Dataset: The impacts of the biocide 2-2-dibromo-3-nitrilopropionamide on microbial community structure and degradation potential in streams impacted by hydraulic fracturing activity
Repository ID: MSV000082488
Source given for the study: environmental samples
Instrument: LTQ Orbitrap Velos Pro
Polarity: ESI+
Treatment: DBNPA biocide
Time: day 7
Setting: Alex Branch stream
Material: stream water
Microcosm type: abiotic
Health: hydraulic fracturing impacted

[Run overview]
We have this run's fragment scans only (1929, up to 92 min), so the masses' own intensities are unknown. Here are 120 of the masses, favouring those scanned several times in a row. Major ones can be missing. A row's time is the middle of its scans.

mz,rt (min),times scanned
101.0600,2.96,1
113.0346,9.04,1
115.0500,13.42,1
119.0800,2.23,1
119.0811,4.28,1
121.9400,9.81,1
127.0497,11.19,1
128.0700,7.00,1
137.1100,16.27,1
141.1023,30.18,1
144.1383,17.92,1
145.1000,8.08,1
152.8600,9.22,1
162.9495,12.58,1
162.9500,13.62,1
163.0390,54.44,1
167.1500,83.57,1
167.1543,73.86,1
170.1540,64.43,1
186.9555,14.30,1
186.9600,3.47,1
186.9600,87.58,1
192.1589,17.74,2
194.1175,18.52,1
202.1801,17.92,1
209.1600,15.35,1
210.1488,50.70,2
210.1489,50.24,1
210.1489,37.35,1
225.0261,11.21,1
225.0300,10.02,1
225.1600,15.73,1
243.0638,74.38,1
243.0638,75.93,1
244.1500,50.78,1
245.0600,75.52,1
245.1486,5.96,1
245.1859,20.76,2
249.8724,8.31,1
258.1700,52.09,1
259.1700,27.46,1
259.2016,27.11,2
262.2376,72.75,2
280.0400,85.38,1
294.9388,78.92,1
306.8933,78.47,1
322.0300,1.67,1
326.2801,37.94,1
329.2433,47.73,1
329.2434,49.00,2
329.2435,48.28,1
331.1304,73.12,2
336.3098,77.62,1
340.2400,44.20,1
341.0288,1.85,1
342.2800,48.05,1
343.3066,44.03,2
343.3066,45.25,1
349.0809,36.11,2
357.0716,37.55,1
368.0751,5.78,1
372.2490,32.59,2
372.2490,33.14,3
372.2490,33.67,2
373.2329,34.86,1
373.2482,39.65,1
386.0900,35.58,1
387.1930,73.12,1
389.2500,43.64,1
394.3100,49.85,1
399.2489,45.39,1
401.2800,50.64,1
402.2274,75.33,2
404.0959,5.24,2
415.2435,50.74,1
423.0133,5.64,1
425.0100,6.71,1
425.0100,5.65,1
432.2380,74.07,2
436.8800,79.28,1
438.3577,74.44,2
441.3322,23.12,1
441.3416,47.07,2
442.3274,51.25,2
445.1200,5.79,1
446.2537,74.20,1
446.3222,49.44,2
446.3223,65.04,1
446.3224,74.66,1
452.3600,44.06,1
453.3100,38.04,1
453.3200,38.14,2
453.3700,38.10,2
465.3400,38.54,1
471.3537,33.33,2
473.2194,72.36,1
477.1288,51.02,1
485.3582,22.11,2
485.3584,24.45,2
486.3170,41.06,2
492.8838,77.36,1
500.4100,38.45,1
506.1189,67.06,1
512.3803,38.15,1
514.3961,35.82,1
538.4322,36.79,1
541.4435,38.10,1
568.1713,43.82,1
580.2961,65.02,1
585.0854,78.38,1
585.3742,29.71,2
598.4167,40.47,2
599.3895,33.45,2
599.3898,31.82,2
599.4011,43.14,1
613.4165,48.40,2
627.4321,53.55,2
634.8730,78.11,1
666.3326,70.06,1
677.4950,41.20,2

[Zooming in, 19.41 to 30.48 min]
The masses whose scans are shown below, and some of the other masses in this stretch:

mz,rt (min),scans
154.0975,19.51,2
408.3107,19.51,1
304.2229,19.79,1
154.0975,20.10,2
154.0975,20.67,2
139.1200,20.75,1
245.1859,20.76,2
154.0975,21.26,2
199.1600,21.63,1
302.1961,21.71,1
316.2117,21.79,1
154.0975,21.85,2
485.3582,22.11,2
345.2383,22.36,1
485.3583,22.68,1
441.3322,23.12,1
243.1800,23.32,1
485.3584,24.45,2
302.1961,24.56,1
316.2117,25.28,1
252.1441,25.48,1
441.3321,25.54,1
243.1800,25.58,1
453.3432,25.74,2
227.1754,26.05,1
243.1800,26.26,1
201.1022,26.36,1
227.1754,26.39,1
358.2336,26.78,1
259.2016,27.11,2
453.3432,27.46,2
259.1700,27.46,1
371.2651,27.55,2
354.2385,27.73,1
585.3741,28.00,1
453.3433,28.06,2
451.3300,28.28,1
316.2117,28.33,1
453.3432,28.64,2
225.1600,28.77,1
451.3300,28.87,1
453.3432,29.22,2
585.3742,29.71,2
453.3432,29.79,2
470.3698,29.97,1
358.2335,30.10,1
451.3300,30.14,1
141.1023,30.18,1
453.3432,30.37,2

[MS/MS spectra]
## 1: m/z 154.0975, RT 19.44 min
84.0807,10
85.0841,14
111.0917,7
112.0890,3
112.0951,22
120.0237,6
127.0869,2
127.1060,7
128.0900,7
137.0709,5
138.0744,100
Ion formula probably C7H12N3O+. Much of the strong signal is not assigned to this ion.

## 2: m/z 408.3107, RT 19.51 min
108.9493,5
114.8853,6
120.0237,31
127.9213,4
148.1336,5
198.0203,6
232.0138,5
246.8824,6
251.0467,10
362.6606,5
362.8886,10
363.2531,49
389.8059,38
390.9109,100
Precursor loses C2H7N to 363.2531. No confident formula. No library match.

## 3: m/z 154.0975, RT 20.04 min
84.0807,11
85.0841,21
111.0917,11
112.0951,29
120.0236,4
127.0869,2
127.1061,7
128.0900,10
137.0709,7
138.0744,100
Ion formula probably C7H12N3O+. Much of the strong signal is not assigned to this ion.

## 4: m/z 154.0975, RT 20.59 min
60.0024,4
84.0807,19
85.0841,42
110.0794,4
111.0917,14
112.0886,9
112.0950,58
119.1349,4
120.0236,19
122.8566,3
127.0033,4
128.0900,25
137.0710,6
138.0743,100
Ion formula probably C7H12N3O+. Much of the strong signal is not assigned to this ion.

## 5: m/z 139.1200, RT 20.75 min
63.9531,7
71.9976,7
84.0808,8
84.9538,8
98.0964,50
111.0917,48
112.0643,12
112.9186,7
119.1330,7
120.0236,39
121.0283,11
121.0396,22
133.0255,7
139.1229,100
No confident formula. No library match.

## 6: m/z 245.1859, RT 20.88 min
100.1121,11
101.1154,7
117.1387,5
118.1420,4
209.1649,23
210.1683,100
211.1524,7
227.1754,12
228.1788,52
Ion formula probably C12H25N2O3+. Much of the strong signal is not assigned to this ion.

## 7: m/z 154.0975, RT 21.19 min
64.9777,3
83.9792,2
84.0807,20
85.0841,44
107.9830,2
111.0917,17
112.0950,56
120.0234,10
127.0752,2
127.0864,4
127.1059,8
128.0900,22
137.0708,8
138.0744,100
Ion formula probably C7H12N3O+. Much of the strong signal is not assigned to this ion.

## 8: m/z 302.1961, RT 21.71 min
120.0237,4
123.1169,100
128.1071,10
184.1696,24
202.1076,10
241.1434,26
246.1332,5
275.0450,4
Likely formula C15H27NO5 ([M+H]+, ion C15H28NO5+). Confidence 0.92. Likely class: Fatty Acyls.
Ranked candidates for C15H27NO5 [M+H]+: CC1(C)CC(OC(=O)CCC(=O)O)CC(C)(C)N1CCO 0.15 | CC1(C)CC(O)CC(C)(C)N1CCOC(=O)CCC(=O)O 0.08 | CCON1C(C)(C)CC(OC(=O)CCC(=O)O)CC1(C)C 0.04 | CC(O)N1C(C)(C)CC(OC(=O)CCC(=O)O)CC1(C)C 0.04 | not listed 0.69
Annotated peaks: m/z 123.1169 C9H15+ | m/z 128.1071 C7H14NO+ | m/z 184.1696 C11H22NO+ | m/z 202.1076 C9H16NO4+ | m/z 241.1434 C13H21O4+ | m/z 246.1332 C11H20NO5+

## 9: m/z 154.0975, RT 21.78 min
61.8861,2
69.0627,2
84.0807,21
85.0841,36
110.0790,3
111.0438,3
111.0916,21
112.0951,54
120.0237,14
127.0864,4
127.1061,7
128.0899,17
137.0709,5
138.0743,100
Ion formula probably C7H12N3O+. Much of the strong signal is not assigned to this ion.

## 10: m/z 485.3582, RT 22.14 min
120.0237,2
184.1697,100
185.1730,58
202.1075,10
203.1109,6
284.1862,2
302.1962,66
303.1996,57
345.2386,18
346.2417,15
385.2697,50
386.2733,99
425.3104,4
Ion formula probably C26H49N2O6+. Confidence 0.67.
Ranked candidates for C26H48N2O6 [M+H]+: CC1(C)CC(O)CC(C)(C)N1CCOC(=O)CCC(=O)OCCN1C(C)(C)CC(O)CC1(C)C (in silico) 0.11 | CC1(C)CC(OC(=O)CCC(=O)OC2CC(C)(C)N(CCO)C(C)(C)C2)CC(C)(C)N1CCO 0.06 | CC(O)N1C(C)(C)CC(OC(=O)CCC(=O)OC2CC(C)(C)N(C(C)O)C(C)(C)C2)CC1(C)C 0.03 | not listed 0.80
Annotated peaks: m/z 184.1697 C11H22NO+ | m/z 202.1075 C9H16NO4+ | m/z 302.1962 C15H28NO5+ | m/z 345.2386 C17H33N2O5+ | m/z 385.2697 C20H37N2O5+

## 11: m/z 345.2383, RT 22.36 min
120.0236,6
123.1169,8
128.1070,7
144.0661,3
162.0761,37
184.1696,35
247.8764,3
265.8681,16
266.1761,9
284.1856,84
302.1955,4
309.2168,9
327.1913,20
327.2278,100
Ion formula probably C17H33N2O5+. Confidence 0.78.
Annotated peaks: m/z 123.1169 C9H15+ | m/z 128.1070 C7H14NO+ | m/z 162.0761 C6H12NO4+ | m/z 184.1696 C11H22NO+ | m/z 266.1761 C15H24NO3+ | m/z 284.1856 C15H26NO4+ | m/z 302.1955 C15H28NO5+ | m/z 309.2168 C17H29N2O3+ | m/z 327.2278 C17H31N2O4+

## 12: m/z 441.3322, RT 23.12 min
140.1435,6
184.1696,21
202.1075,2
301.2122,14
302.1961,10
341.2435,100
Tentative formulas, best first: C24H45N2O5+ 0.72. If right, neutral C24H44N2O5, [M+H]+. Assuming C24H45N2O5+: assigned product ions: 341.2435 C18H33N2O4+, 302.1961 C15H28NO5+, 301.2122 C15H29N2O4+, 184.1696 C11H22NO+, 140.1435 C9H18N+. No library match.

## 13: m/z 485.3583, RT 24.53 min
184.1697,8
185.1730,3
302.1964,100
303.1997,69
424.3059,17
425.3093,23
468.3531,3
Likely formula C26H48N2O6 ([M+H]+, ion C26H49N2O6+). This scan alone may not settle the call. Confidence 0.70.
Annotated peaks: m/z 184.1697 C11H22NO+ | m/z 302.1964 C15H28NO5+ | m/z 424.3059 C24H42NO5+

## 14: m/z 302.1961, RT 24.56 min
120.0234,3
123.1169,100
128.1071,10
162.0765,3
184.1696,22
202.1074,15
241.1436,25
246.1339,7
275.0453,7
Likely formula C15H27NO5 ([M+H]+, ion C15H28NO5+). Confidence 0.92. Likely class: Fatty Acyls.
Ranked candidates for C15H27NO5 [M+H]+: CC1(C)CC(OC(=O)CCC(=O)O)CC(C)(C)N1CCO 0.15 | CC1(C)CC(O)CC(C)(C)N1CCOC(=O)CCC(=O)O 0.08 | CCON1C(C)(C)CC(OC(=O)CCC(=O)O)CC1(C)C 0.04 | CC(O)N1C(C)(C)CC(OC(=O)CCC(=O)O)CC1(C)C 0.04 | not listed 0.69
Annotated peaks: m/z 123.1169 C9H15+ | m/z 128.1071 C7H14NO+ | m/z 184.1696 C11H22NO+ | m/z 202.1074 C9H16NO4+ | m/z 241.1436 C13H21O4+ | m/z 246.1339 C11H20NO5+

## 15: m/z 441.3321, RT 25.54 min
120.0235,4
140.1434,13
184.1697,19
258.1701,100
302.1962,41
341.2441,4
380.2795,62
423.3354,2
Tentative formulas, best first: C24H45N2O5+ 0.72. Assuming C24H45N2O5+: fragments: 380.2795 C22H38NO4+, 341.2441 C18H33N2O4+, 302.1962 C15H28NO5+, 258.1701 C13H24NO4+, 184.1697 C11H22NO+, 140.1434 C9H18N+. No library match.

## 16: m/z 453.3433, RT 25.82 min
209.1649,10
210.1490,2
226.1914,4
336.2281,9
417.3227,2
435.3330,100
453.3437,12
Tentatively O=C1CCCCC(=O)NCCCCCCNC(=O)CCCCC(=O)NCCCCCCN1 (C24H44N4O4, [M+H]+). Confidence 0.64. Likely class: Lactams.
Ranked candidates for C24H44N4O4 [M+H]+: O=C1CCCCC(=O)NCCCCCCNC(=O)CCCCC(=O)NCCCCCCN1 0.64 | O=C1CCCCCNC(=O)CCCCCNC(=O)CCCCCNC(=O)CCCCCN1 0.08 | not listed 0.28
Annotated peaks: m/z 209.1649 C12H21N2O+ | m/z 226.1914 C12H24N3O+ | m/z 336.2281 C18H30N3O3+ | m/z 435.3330 C24H43N4O3+ | m/z 453.3437 C24H45N4O4+ precursor

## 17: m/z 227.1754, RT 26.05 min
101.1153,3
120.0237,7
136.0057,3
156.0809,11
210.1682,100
Ion formula C12H23N2O2+; adduct and structure open. This scan alone may not settle the call. Much of the strong signal is not assigned to this ion.

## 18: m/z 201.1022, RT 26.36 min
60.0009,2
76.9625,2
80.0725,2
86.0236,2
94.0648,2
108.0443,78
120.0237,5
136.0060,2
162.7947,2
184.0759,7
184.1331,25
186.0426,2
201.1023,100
Ion formula probably C12H13N2O+. The call may need more than this one scan. Confidence 0.65.
Ranked candidates for C12H12N2O [M+H]+: 4,4`-Oxydianiline, Nc1ccc(Oc2ccc(N)cc2)cc1 0.27 | not listed 0.73
Annotated peaks: m/z 108.0443 C6H6NO+ | m/z 184.0759 C12H10NO+ | m/z 201.1023 C12H13N2O+ precursor

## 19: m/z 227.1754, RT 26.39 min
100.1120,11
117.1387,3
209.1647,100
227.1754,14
Likely formula C12H22N2O2 ([M+H]+, ion C12H23N2O2+). Confidence 0.80.
Ranked candidates for C12H22N2O2 [M+H]+: 1,8-diazacyclotetradecane-2,7-dione, O=C1CCCCC(=O)NCCCCCCN1 0.23 | not listed 0.77
Annotated peaks: m/z 100.1120 C6H14N+ | m/z 209.1647 C12H21N2O+ | m/z 227.1754 C12H23N2O2+ precursor

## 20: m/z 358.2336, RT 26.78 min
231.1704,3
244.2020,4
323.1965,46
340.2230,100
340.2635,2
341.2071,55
Likely formula C17H31N3O5 ([M+H]+, ion C17H32N3O5+). Confidence 0.87.
Annotated peaks: m/z 323.1965 C17H27N2O4+ | m/z 340.2230 C17H30N3O4+ | m/z 341.2071 C17H29N2O5+

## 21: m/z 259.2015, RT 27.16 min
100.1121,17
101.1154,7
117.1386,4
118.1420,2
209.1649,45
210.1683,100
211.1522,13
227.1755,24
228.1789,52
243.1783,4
Likely formula C13H26N2O3 ([M+H]+, ion C13H27N2O3+). Much of the strong signal is not assigned to this ion.

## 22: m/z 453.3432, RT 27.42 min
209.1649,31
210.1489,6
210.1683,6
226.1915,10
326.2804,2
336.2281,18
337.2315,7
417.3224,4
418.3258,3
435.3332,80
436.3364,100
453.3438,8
Ion formula C24H45N4O4+; adduct and structure open. Confidence 1.00. Likely class: Lactams.
Annotated peaks: m/z 209.1649 C12H21N2O+ | m/z 210.1489 C12H20NO2+ | m/z 226.1915 C12H24N3O+ | m/z 336.2281 C18H30N3O3+ | m/z 417.3224 C24H41N4O2+ | m/z 435.3332 C24H43N4O3+ | m/z 453.3438 C24H45N4O4+ precursor

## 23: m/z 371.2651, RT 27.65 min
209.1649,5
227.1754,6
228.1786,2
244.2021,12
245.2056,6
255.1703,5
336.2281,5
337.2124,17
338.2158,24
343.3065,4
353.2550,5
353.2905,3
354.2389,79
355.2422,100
Likely formula C18H34N4O4 ([M+H]+, ion C18H35N4O4+). Much of the strong signal is not assigned to this ion.

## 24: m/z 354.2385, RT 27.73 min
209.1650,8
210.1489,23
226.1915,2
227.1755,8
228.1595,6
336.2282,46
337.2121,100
Ion formula C18H32N3O4+; adduct and structure open. Confidence 1.00.
Annotated peaks: m/z 209.1650 C12H21N2O+ | m/z 210.1489 C12H20NO2+ | m/z 227.1755 C12H23N2O2+ | m/z 228.1595 C12H22NO3+ | m/z 336.2282 C18H30N3O3+ | m/z 337.2121 C18H29N2O4+

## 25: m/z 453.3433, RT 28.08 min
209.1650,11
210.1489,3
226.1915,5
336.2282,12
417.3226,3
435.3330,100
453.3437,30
Tentatively O=C1CCCCC(=O)NCCCCCCNC(=O)CCCCC(=O)NCCCCCCN1 (C24H44N4O4, [M+H]+). Confidence 0.64.
Ranked candidates for C24H44N4O4 [M+H]+: O=C1CCCCC(=O)NCCCCCCNC(=O)CCCCC(=O)NCCCCCCN1 0.64 | O=C1CCCCCNC(=O)CCCCCNC(=O)CCCCCNC(=O)CCCCCN1 0.08 | not listed 0.28
Annotated peaks: m/z 209.1650 C12H21N2O+ | m/z 226.1915 C12H24N3O+ | m/z 336.2282 C18H30N3O3+ | m/z 435.3330 C24H43N4O3+ | m/z 453.3437 C24H45N4O4+ precursor

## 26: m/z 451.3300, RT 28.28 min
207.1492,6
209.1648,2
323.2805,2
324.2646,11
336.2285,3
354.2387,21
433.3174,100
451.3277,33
Likely formula C24H42N4O4 ([M+H]+, ion C24H43N4O4+). Confidence 0.90. Likely class: Lactams.
Ranked candidates for C24H42N4O4 [M+H]+: O=C1CCCCC(=O)NCCCCCCNC(=O)CCCCC(=O)NCCCCC=CN1 (in silico) 0.17 | not listed 0.83
Annotated peaks: m/z 207.1492 C12H19N2O+ | m/z 324.2646 C18H34N3O2+ | m/z 354.2387 C18H32N3O4+ | m/z 433.3174 C24H41N4O3+ | m/z 451.3277 C24H43N4O4+ precursor

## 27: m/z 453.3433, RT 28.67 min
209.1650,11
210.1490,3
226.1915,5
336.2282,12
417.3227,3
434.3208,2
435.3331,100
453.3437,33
Tentatively O=C1CCCCC(=O)NCCCCCCNC(=O)CCCCC(=O)NCCCCCCN1 (C24H44N4O4, [M+H]+). Confidence 0.64. Likely class: Lactams.
Ranked candidates for C24H44N4O4 [M+H]+: O=C1CCCCC(=O)NCCCCCCNC(=O)CCCCC(=O)NCCCCCCN1 0.64 | O=C1CCCCCNC(=O)CCCCCNC(=O)CCCCCNC(=O)CCCCCN1 0.08 | not listed 0.28
Annotated peaks: m/z 209.1650 C12H21N2O+ | m/z 226.1915 C12H24N3O+ | m/z 336.2282 C18H30N3O3+ | m/z 435.3331 C24H43N4O3+ | m/z 453.3437 C24H45N4O4+ precursor

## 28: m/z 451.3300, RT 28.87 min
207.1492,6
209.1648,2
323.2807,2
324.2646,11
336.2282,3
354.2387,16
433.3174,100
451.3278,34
Likely formula C24H42N4O4 ([M+H]+, ion C24H43N4O4+). Confidence 0.90. Likely class: Lactams.
Ranked candidates for C24H42N4O4 [M+H]+: O=C1CCCCC(=O)NCCCCCCNC(=O)CCCCC(=O)NCCCCC=CN1 (in silico) 0.17 | not listed 0.83
Annotated peaks: m/z 207.1492 C12H19N2O+ | m/z 324.2646 C18H34N3O2+ | m/z 354.2387 C18H32N3O4+ | m/z 433.3174 C24H41N4O3+ | m/z 451.3278 C24H43N4O4+ precursor

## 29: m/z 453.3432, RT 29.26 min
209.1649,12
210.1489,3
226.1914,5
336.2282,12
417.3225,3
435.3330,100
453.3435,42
Tentatively O=C1CCCCC(=O)NCCCCCCNC(=O)CCCCC(=O)NCCCCCCN1 (C24H44N4O4, [M+H]+). Confidence 0.64. Likely class: Lactams.
Ranked candidates for C24H44N4O4 [M+H]+: O=C1CCCCC(=O)NCCCCCCNC(=O)CCCCC(=O)NCCCCCCN1 0.64 | O=C1CCCCCNC(=O)CCCCCNC(=O)CCCCCNC(=O)CCCCCN1 0.08 | not listed 0.28
Annotated peaks: m/z 209.1649 C12H21N2O+ | m/z 226.1914 C12H24N3O+ | m/z 336.2282 C18H30N3O3+ | m/z 435.3330 C24H43N4O3+ | m/z 453.3435 C24H45N4O4+ precursor

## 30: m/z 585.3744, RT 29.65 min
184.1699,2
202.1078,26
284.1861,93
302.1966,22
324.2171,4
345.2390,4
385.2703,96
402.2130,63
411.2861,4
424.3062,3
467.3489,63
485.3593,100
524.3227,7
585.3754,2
Ion formula probably C30H53N2O9+. Confidence 0.55.
Annotated peaks: m/z 202.1078 C9H16NO4+ | m/z 284.1861 C15H26NO4+ | m/z 302.1966 C15H28NO5+ | m/z 345.2390 C17H33N2O5+ | m/z 385.2703 C20H37N2O5+ | m/z 402.2130 C19H32NO8+ | m/z 467.3489 C26H47N2O5+ | m/z 485.3593 C26H49N2O6+ | m/z 524.3227 C28H46NO8+ | m/z 585.3754 C30H53N2O9+ precursor

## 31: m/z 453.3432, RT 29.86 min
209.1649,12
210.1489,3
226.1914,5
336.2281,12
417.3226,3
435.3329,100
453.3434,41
Tentatively O=C1CCCCC(=O)NCCCCCCNC(=O)CCCCC(=O)NCCCCCCN1 (C24H44N4O4, [M+H]+). Confidence 0.64. Likely class: Lactams.
Ranked candidates for C24H44N4O4 [M+H]+: O=C1CCCCC(=O)NCCCCCCNC(=O)CCCCC(=O)NCCCCCCN1 0.64 | O=C1CCCCCNC(=O)CCCCCNC(=O)CCCCCNC(=O)CCCCCN1 0.08 | not listed 0.28
Annotated peaks: m/z 209.1649 C12H21N2O+ | m/z 226.1914 C12H24N3O+ | m/z 336.2281 C18H30N3O3+ | m/z 435.3329 C24H43N4O3+ | m/z 453.3434 C24H45N4O4+ precursor

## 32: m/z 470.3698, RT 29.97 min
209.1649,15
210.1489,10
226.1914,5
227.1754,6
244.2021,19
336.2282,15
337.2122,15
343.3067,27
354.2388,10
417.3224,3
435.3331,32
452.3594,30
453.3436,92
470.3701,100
Likely formula C24H47N5O4 ([M+H]+, ion C24H48N5O4+). Confidence 0.88.
Annotated peaks: m/z 209.1649 C12H21N2O+ | m/z 210.1489 C12H20NO2+ | m/z 226.1914 C12H24N3O+ | m/z 227.1754 C12H23N2O2+ | m/z 244.2021 C12H26N3O2+ | m/z 336.2282 C20H32O4+• | m/z 343.3067 C18H39N4O2+ | m/z 354.2388 C18H32N3O4+ | m/z 435.3331 C24H43N4O3+ | m/z 452.3594 C24H46N5O3+ | m/z 453.3436 C24H45N4O4+ | m/z 470.3701 C24H48N5O4+ precursor

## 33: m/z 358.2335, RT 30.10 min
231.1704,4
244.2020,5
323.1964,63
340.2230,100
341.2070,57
Likely formula C17H31N3O5 ([M+H]+, ion C17H32N3O5+). Confidence 0.87.
Annotated peaks: m/z 244.2020 C12H26N3O2+ | m/z 323.1964 C17H27N2O4+ | m/z 340.2230 C17H30N3O4+ | m/z 341.2070 C17H29N2O5+

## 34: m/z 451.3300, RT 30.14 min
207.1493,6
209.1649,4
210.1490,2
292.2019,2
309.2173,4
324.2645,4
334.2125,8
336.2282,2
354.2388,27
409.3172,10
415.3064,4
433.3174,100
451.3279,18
Ion formula probably C24H43N4O4+. Confidence 0.61.
Ranked candidates for C24H42N4O4 [M+H]+: O=C1CCCCC(=O)NCCCCCCNC(=O)CCCCC(=O)NCCCCC=CN1 (in silico) 0.12 | not listed 0.88
Annotated peaks: m/z 207.1493 C12H19N2O+ | m/z 209.1649 C12H21N2O+ | m/z 324.2645 C18H34N3O2+ | m/z 334.2125 C18H28N3O3+ | m/z 354.2388 C18H32N3O4+ | m/z 409.3172 C22H41N4O3+ | m/z 433.3174 C24H41N4O3+ | m/z 451.3279 C24H43N4O4+ precursor

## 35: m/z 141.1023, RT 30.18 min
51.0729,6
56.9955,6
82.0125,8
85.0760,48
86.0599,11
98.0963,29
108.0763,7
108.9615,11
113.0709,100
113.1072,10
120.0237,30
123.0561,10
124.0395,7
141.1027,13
Precursor loses CO to 113.1072, C2H4 to 113.0709, HNCO to 98.0963. Tentative formulas, best first: C7H13N2O+ 0.25. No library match.

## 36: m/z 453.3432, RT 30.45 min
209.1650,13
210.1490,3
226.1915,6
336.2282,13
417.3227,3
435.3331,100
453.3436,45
Tentatively O=C1CCCCC(=O)NCCCCCCNC(=O)CCCCC(=O)NCCCCCCN1 (C24H44N4O4, [M+H]+). Confidence 0.64. Likely class: Lactams.
Ranked candidates for C24H44N4O4 [M+H]+: O=C1CCCCC(=O)NCCCCCCNC(=O)CCCCC(=O)NCCCCCCN1 0.64 | O=C1CCCCCNC(=O)CCCCCNC(=O)CCCCCNC(=O)CCCCCN1 0.08 | not listed 0.28
Annotated peaks: m/z 209.1650 C12H21N2O+ | m/z 226.1915 C12H24N3O+ | m/z 336.2282 C18H30N3O3+ | m/z 435.3331 C24H43N4O3+ | m/z 453.3436 C24H45N4O4+ precursor

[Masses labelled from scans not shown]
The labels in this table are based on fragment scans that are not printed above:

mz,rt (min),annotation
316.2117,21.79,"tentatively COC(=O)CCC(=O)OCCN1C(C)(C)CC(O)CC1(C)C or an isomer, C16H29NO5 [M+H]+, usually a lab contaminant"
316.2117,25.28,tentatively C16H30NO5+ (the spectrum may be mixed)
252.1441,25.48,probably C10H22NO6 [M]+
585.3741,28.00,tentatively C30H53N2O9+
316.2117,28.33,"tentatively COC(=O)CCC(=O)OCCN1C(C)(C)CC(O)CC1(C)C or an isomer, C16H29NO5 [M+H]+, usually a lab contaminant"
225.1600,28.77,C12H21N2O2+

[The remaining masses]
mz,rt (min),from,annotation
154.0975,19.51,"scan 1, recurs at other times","tentatively C7H12N3O+ (the spectrum may be mixed) (perhaps background, or a peak's tail)"
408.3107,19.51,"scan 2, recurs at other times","unknown (perhaps background, or a peak's tail)"
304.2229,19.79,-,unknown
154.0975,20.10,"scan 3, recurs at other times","tentatively C7H12N3O+ (the spectrum may be mixed) (perhaps background, or a peak's tail)"
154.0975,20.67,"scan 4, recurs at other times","tentatively C7H12N3O+ (the spectrum may be mixed) (perhaps background, or a peak's tail)"
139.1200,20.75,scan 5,unknown
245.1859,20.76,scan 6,tentatively C12H25N2O3+ (the spectrum may be mixed)
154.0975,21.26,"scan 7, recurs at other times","tentatively C7H12N3O+ (the spectrum may be mixed) (perhaps background, or a peak's tail)"
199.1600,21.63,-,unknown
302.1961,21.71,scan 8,probably C15H27NO5 [M+H]+
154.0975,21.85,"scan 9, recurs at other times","tentatively C7H12N3O+ (the spectrum may be mixed) (perhaps background, or a peak's tail)"
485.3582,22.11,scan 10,tentatively C26H49N2O6+
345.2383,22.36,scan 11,tentatively C17H33N2O5+
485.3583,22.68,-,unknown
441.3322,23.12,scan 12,unknown
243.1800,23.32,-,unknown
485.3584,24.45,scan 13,probably C26H48N2O6 [M+H]+
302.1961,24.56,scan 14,probably C15H27NO5 [M+H]+
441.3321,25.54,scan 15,unknown
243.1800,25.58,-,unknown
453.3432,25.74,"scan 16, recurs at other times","tentatively O=C1CCCCC(=O)NCCCCCCNC(=O)CCCCC(=O)NCCCCCCN1, C24H44N4O4 [M+H]+, usually a lab contaminant (perhaps background, or a peak's tail)"
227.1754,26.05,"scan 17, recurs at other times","probably C12H23N2O2+ (the spectrum may be mixed) (perhaps background, or a peak's tail)"
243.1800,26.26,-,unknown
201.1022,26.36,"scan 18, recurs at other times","tentatively C12H13N2O+ (perhaps background, or a peak's tail)"
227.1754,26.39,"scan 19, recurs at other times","probably C12H22N2O2 [M+H]+ (perhaps background, or a peak's tail)"
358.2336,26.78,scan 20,probably C17H31N3O5 [M+H]+
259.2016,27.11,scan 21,probably C13H26N2O3 [M+H]+ (the spectrum may be mixed)
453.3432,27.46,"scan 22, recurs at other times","C24H45N4O4+ (perhaps background, or a peak's tail)"
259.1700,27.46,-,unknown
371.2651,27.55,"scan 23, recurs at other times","probably C18H34N4O4 [M+H]+ (the spectrum may be mixed) (perhaps background, or a peak's tail)"
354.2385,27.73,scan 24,C18H32N3O4+
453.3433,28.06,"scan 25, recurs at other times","tentatively O=C1CCCCC(=O)NCCCCCCNC(=O)CCCCC(=O)NCCCCCCN1, C24H44N4O4 [M+H]+, usually a lab contaminant (perhaps background, or a peak's tail)"
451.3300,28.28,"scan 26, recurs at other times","probably C24H42N4O4 [M+H]+ (perhaps background, or a peak's tail)"
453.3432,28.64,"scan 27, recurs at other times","tentatively O=C1CCCCC(=O)NCCCCCCNC(=O)CCCCC(=O)NCCCCCCN1, C24H44N4O4 [M+H]+, usually a lab contaminant (perhaps background, or a peak's tail)"
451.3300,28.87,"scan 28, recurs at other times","probably C24H42N4O4 [M+H]+ (perhaps background, or a peak's tail)"
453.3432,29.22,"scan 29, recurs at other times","tentatively O=C1CCCCC(=O)NCCCCCCNC(=O)CCCCC(=O)NCCCCCCN1, C24H44N4O4 [M+H]+, usually a lab contaminant (perhaps background, or a peak's tail)"
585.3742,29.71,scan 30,tentatively C30H53N2O9+
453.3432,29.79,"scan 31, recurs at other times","tentatively O=C1CCCCC(=O)NCCCCCCNC(=O)CCCCC(=O)NCCCCCCN1, C24H44N4O4 [M+H]+, usually a lab contaminant (perhaps background, or a peak's tail)"
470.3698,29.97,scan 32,probably C24H47N5O4 [M+H]+
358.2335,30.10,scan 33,probably C17H31N3O5 [M+H]+
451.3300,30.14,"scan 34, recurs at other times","tentatively C24H43N4O4+ (perhaps background, or a peak's tail)"
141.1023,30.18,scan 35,unknown
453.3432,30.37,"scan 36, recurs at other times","tentatively O=C1CCCCC(=O)NCCCCCCNC(=O)CCCCC(=O)NCCCCCCN1, C24H44N4O4 [M+H]+, usually a lab contaminant (perhaps background, or a peak's tail)"